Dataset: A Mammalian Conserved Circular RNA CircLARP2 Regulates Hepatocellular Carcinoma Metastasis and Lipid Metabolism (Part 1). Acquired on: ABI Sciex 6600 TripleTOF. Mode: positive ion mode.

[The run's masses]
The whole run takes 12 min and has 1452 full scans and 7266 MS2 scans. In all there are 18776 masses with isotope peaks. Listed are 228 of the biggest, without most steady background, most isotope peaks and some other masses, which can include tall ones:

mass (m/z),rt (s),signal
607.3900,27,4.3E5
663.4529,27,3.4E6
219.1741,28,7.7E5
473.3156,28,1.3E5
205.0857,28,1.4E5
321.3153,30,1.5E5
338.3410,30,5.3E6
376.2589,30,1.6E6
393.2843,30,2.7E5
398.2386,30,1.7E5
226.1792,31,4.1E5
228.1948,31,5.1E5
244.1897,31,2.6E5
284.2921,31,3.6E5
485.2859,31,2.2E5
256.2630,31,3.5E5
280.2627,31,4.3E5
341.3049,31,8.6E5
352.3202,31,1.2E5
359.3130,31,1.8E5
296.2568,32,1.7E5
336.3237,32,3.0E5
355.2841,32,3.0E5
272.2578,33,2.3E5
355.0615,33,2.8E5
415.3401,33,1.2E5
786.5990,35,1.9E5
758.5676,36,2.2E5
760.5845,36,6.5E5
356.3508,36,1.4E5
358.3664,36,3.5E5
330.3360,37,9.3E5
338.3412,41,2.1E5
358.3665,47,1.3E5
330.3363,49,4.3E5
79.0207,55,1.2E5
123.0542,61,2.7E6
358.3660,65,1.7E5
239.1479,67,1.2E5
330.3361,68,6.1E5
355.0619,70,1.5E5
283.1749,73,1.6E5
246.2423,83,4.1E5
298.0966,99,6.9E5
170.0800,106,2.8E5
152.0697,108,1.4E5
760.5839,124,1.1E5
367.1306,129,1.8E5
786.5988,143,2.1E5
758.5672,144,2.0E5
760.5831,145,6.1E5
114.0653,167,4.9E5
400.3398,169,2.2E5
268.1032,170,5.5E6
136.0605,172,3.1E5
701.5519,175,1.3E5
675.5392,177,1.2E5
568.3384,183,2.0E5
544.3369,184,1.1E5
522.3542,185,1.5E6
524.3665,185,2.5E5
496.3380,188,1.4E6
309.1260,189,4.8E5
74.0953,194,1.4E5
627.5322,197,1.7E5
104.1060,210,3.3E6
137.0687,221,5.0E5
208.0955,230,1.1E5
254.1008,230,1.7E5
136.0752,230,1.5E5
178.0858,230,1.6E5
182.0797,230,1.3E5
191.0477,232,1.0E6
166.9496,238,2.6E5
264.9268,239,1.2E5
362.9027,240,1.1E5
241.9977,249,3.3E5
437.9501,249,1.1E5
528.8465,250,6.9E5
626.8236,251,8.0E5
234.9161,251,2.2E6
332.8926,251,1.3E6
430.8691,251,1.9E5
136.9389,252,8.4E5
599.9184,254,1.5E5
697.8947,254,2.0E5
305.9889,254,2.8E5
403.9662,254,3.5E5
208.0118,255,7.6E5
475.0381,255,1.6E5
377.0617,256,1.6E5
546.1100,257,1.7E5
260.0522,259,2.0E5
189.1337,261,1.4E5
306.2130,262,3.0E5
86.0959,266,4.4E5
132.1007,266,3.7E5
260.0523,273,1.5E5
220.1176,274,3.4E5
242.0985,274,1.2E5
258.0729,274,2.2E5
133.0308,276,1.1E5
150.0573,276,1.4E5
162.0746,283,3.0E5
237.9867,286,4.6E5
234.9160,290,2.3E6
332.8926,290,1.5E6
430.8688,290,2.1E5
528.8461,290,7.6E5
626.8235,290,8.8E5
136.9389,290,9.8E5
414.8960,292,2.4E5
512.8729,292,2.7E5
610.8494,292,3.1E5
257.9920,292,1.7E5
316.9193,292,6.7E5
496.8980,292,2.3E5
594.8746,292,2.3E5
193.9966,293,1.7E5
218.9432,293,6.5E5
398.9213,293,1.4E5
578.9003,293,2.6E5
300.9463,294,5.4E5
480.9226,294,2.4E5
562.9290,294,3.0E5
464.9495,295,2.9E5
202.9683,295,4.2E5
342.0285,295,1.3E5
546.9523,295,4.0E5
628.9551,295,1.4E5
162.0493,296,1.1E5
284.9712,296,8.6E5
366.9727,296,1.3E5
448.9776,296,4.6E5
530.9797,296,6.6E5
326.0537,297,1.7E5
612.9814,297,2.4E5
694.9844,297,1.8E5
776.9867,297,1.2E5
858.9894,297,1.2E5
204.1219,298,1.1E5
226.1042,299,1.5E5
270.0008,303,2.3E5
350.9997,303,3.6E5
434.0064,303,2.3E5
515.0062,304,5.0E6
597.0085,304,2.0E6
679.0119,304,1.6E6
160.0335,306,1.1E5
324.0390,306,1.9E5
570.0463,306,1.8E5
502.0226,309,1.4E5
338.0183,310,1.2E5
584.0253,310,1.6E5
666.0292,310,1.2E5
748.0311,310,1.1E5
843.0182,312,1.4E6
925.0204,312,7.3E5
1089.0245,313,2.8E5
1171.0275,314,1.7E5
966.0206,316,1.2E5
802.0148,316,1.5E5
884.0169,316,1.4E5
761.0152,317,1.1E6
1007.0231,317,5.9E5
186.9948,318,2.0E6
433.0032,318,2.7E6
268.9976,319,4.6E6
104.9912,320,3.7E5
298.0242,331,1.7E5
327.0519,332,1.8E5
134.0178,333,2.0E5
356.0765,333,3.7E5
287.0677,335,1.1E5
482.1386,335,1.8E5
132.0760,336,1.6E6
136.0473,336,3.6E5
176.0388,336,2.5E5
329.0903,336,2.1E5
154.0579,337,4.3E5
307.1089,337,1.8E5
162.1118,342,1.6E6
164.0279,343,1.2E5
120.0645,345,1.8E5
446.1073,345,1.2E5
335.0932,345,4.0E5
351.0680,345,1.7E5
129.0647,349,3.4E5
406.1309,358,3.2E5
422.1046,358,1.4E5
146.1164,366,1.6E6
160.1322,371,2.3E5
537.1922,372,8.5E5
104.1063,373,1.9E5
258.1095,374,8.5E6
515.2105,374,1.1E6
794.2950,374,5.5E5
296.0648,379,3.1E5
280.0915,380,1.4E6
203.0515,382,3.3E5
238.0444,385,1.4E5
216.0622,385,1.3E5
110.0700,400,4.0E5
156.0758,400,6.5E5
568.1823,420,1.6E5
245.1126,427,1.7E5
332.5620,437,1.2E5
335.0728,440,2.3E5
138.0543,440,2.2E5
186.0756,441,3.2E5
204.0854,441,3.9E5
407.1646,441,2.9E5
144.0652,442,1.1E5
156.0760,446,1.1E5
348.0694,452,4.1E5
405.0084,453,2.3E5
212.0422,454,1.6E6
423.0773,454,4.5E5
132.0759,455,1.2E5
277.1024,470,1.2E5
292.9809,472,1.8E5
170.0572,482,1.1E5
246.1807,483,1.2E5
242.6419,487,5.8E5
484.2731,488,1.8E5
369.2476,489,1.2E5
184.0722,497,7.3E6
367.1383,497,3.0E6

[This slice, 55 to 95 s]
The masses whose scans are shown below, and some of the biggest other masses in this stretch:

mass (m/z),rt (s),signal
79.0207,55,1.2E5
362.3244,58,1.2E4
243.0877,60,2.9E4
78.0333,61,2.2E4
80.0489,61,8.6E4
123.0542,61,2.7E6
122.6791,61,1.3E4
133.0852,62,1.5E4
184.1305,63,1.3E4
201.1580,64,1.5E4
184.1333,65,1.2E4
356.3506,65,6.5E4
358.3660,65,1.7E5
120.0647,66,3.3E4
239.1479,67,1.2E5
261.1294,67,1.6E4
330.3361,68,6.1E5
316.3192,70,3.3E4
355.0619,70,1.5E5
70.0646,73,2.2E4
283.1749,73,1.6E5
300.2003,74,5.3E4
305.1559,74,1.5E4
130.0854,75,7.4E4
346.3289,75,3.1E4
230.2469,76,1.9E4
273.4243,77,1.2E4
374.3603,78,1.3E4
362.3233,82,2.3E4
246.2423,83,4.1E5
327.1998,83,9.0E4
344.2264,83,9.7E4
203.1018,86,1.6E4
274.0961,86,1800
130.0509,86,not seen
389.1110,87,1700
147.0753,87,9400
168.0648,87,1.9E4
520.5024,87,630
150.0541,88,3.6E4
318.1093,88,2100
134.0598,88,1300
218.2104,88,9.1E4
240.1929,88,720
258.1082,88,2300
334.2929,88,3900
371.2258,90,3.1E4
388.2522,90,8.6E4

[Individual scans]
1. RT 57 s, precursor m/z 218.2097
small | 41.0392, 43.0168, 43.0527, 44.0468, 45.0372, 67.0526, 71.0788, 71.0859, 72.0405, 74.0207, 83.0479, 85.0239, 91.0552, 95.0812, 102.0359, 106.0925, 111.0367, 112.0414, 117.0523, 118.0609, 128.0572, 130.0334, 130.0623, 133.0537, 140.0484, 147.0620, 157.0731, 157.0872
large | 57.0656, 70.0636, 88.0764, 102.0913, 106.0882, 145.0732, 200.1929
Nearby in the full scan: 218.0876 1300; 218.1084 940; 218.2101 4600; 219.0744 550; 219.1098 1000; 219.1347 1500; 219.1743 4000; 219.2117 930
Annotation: Ion formula probably C12H28NO2+. This scan alone may not settle the call. Much of the strong signal is not assigned to this ion.

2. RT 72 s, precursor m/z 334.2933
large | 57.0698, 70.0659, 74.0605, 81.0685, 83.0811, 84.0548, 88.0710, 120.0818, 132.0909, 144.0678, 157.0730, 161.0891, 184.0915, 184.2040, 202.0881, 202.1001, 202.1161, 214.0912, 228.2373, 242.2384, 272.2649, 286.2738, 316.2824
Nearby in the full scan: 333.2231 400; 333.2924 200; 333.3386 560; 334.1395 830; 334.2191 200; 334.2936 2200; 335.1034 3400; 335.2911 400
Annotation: Neutral losses: H2O to 316.2824. By mass alone: 74.0605 C3H8NO+, 70.0659 C4H8N+, 57.0698 C4H9+. Commonly read as 70.0659 (proline immonium), though other structures fit.

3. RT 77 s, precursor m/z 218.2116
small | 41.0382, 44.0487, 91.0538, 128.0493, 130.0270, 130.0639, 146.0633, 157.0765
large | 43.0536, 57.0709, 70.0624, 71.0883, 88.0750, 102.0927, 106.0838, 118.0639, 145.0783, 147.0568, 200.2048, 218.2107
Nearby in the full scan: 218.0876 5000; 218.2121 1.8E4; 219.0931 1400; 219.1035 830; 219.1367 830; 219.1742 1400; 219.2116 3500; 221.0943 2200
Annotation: Likely formula C12H27NO2 ([M+H]+, ion C12H28NO2+). Much of the strong signal is not assigned to this ion.

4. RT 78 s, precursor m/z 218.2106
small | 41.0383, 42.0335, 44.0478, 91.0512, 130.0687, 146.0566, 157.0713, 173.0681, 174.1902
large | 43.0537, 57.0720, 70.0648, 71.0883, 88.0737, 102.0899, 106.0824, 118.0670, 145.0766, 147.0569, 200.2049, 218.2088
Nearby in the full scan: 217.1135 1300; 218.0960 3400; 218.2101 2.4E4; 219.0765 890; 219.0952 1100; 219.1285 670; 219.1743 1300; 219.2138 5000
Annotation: Composition C12H28NO2+; not identified further. This scan alone may not settle the call. Much of the strong signal is not assigned to this ion.

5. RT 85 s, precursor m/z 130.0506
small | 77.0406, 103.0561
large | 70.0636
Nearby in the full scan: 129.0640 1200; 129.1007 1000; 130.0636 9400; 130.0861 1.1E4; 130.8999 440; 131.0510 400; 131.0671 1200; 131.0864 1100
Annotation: Ranked ion formulas (unconfirmed): C5H8NO3+ 0.33.

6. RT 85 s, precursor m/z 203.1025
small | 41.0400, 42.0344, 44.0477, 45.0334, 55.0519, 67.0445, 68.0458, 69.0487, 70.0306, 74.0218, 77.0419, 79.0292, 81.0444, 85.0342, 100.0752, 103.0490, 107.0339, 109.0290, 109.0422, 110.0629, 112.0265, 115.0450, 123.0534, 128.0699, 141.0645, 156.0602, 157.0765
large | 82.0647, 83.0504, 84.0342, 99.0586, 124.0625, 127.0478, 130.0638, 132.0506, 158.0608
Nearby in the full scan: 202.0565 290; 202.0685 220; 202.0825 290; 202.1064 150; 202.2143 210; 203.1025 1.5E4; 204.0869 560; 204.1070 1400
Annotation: Ion formula probably C8H15N2O4+. This ion alone may not settle the call. Much of the strong signal is not assigned to this ion.

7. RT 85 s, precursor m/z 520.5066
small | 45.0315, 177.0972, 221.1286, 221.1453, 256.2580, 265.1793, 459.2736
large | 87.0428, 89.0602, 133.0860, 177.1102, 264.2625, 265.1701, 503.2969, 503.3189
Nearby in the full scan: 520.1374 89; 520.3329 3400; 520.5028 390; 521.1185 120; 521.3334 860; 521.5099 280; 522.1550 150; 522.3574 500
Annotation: By mass alone: 89.0602 C4H9O2+, 87.0428 C4H7O2+. Commonly read as 89.0602 (polyethylene glycol unit), though other structures fit. The spectrum may be mixed.

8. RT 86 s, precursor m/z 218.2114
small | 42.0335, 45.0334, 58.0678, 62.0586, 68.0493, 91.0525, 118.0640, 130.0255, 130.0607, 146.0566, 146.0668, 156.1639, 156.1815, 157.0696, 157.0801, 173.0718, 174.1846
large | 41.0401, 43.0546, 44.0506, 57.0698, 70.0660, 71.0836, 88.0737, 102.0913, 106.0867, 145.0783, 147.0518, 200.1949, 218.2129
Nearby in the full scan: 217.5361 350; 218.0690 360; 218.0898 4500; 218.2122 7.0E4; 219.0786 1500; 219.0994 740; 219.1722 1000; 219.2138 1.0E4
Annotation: Likely formula C12H27NO2 ([M+H]+, ion C12H28NO2+).

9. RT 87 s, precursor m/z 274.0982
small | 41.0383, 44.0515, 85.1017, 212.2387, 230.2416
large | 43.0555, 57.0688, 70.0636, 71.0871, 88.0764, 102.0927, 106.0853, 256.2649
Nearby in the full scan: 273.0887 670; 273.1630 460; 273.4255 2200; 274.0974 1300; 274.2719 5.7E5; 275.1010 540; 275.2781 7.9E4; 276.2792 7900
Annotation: By mass alone: 106.0853 C4H12NO2+, 102.0927 C5H12NO+, 88.0764 C4H10NO+, 85.1017 C6H13+, 70.0636 C4H8N+, 57.0688 C4H9+, 43.0555 C3H7+. Commonly read as 70.0636 (proline immonium), though other structures fit. The spectrum may be mixed.

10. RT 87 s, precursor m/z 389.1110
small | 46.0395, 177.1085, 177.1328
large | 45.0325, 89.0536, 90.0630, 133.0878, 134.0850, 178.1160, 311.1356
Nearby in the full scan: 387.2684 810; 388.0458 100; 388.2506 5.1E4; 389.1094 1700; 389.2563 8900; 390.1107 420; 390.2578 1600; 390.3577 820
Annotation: Ion formula probably C17H22N2NaO5S+. This ion alone may not settle the call. Much of the strong signal is not assigned to this ion. The spectrum may be mixed.

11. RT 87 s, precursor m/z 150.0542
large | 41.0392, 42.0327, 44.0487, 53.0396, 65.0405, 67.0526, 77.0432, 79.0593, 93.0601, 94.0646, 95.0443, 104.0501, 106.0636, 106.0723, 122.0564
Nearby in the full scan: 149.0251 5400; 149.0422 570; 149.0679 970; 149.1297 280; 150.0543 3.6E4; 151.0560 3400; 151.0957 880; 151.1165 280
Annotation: [M+H-H2O]+ of C8H9NO3, probably Pyridoxal, Cc1ncc(CO)c(C=O)c1O. Confidence 0.71. Class: Pyridines and derivatives.
Chance of each structure for C8H9NO3 [M+H-H2O]+: 0.71 Pyridoxal, Cc1ncc(CO)c(C=O)c1O; 0.29 none of these
Annotated peaks: 41.0392 C3H5+; 42.0327 C2H4N+; 53.0396 C4H5+ loss of C4H3NO2; 67.0526 C5H7+ loss of C3HNO2; 94.0646 C6H8N+ loss of C2O2; 104.0501 C7H6N+ loss of CH2O2; 106.0636 C7H8N+ loss of CO2

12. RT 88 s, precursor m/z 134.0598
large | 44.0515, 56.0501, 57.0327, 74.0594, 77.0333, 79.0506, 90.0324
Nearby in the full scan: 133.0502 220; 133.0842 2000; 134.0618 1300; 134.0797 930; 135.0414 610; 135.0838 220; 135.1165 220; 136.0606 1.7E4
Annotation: Composition C8H8NO+; not identified further. This scan alone may not settle the call.

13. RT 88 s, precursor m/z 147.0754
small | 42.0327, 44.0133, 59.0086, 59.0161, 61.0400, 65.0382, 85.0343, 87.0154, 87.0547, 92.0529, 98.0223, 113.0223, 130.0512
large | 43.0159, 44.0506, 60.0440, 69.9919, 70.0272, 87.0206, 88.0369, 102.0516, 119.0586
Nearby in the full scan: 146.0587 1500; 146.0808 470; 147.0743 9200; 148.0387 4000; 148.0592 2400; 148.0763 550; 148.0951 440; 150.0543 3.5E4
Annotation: Likely formula C5H10N2O3 ([M+H]+, ion C5H11N2O3+). Confidence 0.97.
Annotated peaks: 42.0327 C2H4N+; 44.0133 CH2NO+; 44.0506 C2H6N+; 60.0440 C2H6NO+ loss of C3H5NO2; 69.9919 C2NO2+; 70.0272 C3H4NO+ loss of C2H7NO2; 87.0547 C3H7N2O+ loss of C2H4O2; 98.0223 C4H4NO2+; 130.0512 C5H8NO3+ loss of NH3

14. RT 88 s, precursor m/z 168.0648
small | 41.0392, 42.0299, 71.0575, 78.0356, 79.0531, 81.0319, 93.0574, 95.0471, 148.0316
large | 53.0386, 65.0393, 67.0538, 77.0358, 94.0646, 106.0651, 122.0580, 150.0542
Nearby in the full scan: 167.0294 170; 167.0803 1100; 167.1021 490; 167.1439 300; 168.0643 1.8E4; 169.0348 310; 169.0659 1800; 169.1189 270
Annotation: Likely formula C8H9NO3 ([M+H]+, ion C8H10NO3+). Confidence 0.93. Class: Pyridines and derivatives.
Chance of each structure for C8H9NO3 [M+H]+: 0.14 Pyridoxal, Cc1ncc(CO)c(C=O)c1O; 0.86 none of these
Annotated peaks: 41.0392 C3H5+; 53.0386 C4H5+; 65.0393 C5H5+; 67.0538 C5H7+; 79.0531 C6H7+ loss of C2H3NO3; 94.0646 C6H8N+ loss of C2H2O3; 106.0651 C7H8N+ loss of CH2O3; 150.0542 C8H8NO2+ loss of H2O

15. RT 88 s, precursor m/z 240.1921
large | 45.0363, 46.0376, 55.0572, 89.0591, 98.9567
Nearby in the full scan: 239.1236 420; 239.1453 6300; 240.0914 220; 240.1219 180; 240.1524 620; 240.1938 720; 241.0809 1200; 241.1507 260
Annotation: Elutes with scan 3, and together they fit one molecule, C12H27NO2, as [M+H]+ there and [M+Na]+ here. That would make the ion C12H27NNaO2+.

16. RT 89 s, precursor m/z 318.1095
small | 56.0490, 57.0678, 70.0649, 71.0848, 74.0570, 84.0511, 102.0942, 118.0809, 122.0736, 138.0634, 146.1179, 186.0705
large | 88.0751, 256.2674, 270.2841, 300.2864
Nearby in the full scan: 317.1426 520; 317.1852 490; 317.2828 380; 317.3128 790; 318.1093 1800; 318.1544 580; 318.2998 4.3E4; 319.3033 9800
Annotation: By mass alone: 88.0751 C4H10NO+, 56.0490 C3H6N+. The spectrum may be mixed.

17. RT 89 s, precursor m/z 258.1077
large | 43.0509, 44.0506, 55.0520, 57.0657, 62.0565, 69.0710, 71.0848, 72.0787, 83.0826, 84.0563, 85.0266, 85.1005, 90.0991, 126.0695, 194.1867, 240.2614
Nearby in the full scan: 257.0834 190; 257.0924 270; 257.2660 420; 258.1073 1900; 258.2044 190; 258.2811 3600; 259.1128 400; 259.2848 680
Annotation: By mass alone: 85.1005 C6H13+, 71.0848 C5H11+, 69.0710 C5H9+, 44.0506 C2H6N+. The spectrum may be mixed.

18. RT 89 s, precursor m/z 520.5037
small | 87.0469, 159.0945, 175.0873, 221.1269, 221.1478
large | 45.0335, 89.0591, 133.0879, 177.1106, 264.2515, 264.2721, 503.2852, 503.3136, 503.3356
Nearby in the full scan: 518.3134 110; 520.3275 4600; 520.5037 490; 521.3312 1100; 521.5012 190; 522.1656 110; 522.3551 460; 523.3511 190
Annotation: By mass alone: 89.0591 C4H9O2+, 45.0335 C2H5O+. Commonly read as 89.0591 (polyethylene glycol unit), though other structures fit. The spectrum may be mixed.

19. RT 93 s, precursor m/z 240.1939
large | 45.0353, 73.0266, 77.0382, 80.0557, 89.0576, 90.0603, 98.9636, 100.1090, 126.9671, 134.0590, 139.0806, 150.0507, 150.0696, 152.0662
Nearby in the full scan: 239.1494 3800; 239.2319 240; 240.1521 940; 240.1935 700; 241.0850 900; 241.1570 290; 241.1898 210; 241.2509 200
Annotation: This mass peaks at the same time as that of scan 3, and the two masses fit one molecule, C12H27NO2, as [M+H]+ there and [M+Na]+ here. So this ion is probably C12H27NNaO2+.

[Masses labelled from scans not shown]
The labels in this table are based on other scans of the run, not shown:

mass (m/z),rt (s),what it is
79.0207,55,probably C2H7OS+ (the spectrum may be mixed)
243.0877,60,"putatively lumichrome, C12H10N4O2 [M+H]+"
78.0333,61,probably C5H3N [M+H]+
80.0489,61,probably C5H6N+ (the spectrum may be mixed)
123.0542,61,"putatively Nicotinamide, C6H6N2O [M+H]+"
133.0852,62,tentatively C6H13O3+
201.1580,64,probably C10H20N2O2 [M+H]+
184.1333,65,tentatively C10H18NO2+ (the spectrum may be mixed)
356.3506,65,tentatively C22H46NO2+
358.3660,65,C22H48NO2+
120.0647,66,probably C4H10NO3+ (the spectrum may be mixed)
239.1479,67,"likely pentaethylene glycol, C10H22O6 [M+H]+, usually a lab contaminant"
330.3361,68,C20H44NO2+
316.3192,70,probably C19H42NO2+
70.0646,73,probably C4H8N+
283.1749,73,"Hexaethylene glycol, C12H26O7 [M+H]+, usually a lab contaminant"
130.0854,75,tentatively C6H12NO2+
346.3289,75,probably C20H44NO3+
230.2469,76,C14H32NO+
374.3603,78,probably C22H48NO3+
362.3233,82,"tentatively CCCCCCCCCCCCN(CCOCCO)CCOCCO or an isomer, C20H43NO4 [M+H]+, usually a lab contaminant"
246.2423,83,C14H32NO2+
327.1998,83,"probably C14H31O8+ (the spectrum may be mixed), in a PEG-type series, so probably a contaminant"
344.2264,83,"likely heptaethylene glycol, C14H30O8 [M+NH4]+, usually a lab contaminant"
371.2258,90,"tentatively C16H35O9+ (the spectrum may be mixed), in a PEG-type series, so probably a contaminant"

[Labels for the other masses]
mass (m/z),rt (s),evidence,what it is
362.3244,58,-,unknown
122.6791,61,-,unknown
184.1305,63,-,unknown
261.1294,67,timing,"probably [M+Na]+ of the molecule that gives 239.1479 (likely pentaethylene glycol), usually a lab contaminant"
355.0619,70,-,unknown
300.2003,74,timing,"probably [M+NH4]+ of the molecule that gives 283.1749 (Hexaethylene glycol), usually a lab contaminant"
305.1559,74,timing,"probably [M+Na]+ of the molecule that gives 283.1749 (Hexaethylene glycol), usually a lab contaminant"
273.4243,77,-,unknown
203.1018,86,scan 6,tentatively C8H15N2O4+ (the spectrum may be mixed)
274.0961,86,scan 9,unknown
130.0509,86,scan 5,unknown
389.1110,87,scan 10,tentatively C17H22N2NaO5S+ (the spectrum may be mixed)
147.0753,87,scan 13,probably C5H10N2O3 [M+H]+
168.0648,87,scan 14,probably C8H9NO3 [M+H]+
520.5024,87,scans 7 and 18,unknown
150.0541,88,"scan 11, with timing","likely Pyridoxal, C8H9NO3 [M+H-H2O]+, though it may just be an in-source fragment of the molecule that gives 168.0648 (C8H9NO3)"
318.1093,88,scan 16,unknown
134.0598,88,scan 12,probably C8H8NO+
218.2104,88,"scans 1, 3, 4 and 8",probably C12H27NO2 [M+H]+ (the spectrum may be mixed)
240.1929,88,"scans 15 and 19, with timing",probably [M+Na]+ of the molecule that gives 218.2104 (C12H27NO2)
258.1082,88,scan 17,unknown
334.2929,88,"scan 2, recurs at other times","unknown (perhaps background, or a peak's tail)"
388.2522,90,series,"likely an ethoxylated polymer, one of a series 44.026 Da apart in neutral mass"

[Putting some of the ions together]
- At 67 s, 2 masses probably come from one molecule, likely pentaethylene glycol (C10H22O6), usually a lab contaminant: 239.1479 [M+H]+ and 261.1294 [M+Na]+.
- At 73 s, 3 masses probably come from one molecule, Hexaethylene glycol (C12H26O7), usually a lab contaminant: 283.1749 [M+H]+, 305.1559 [M+Na]+ and 300.2003 [M+NH4]+.
- At 88 s, 2 masses probably come from one molecule, C12H27NO2: 218.2104 [M+H]+ and 240.1929 [M+Na]+.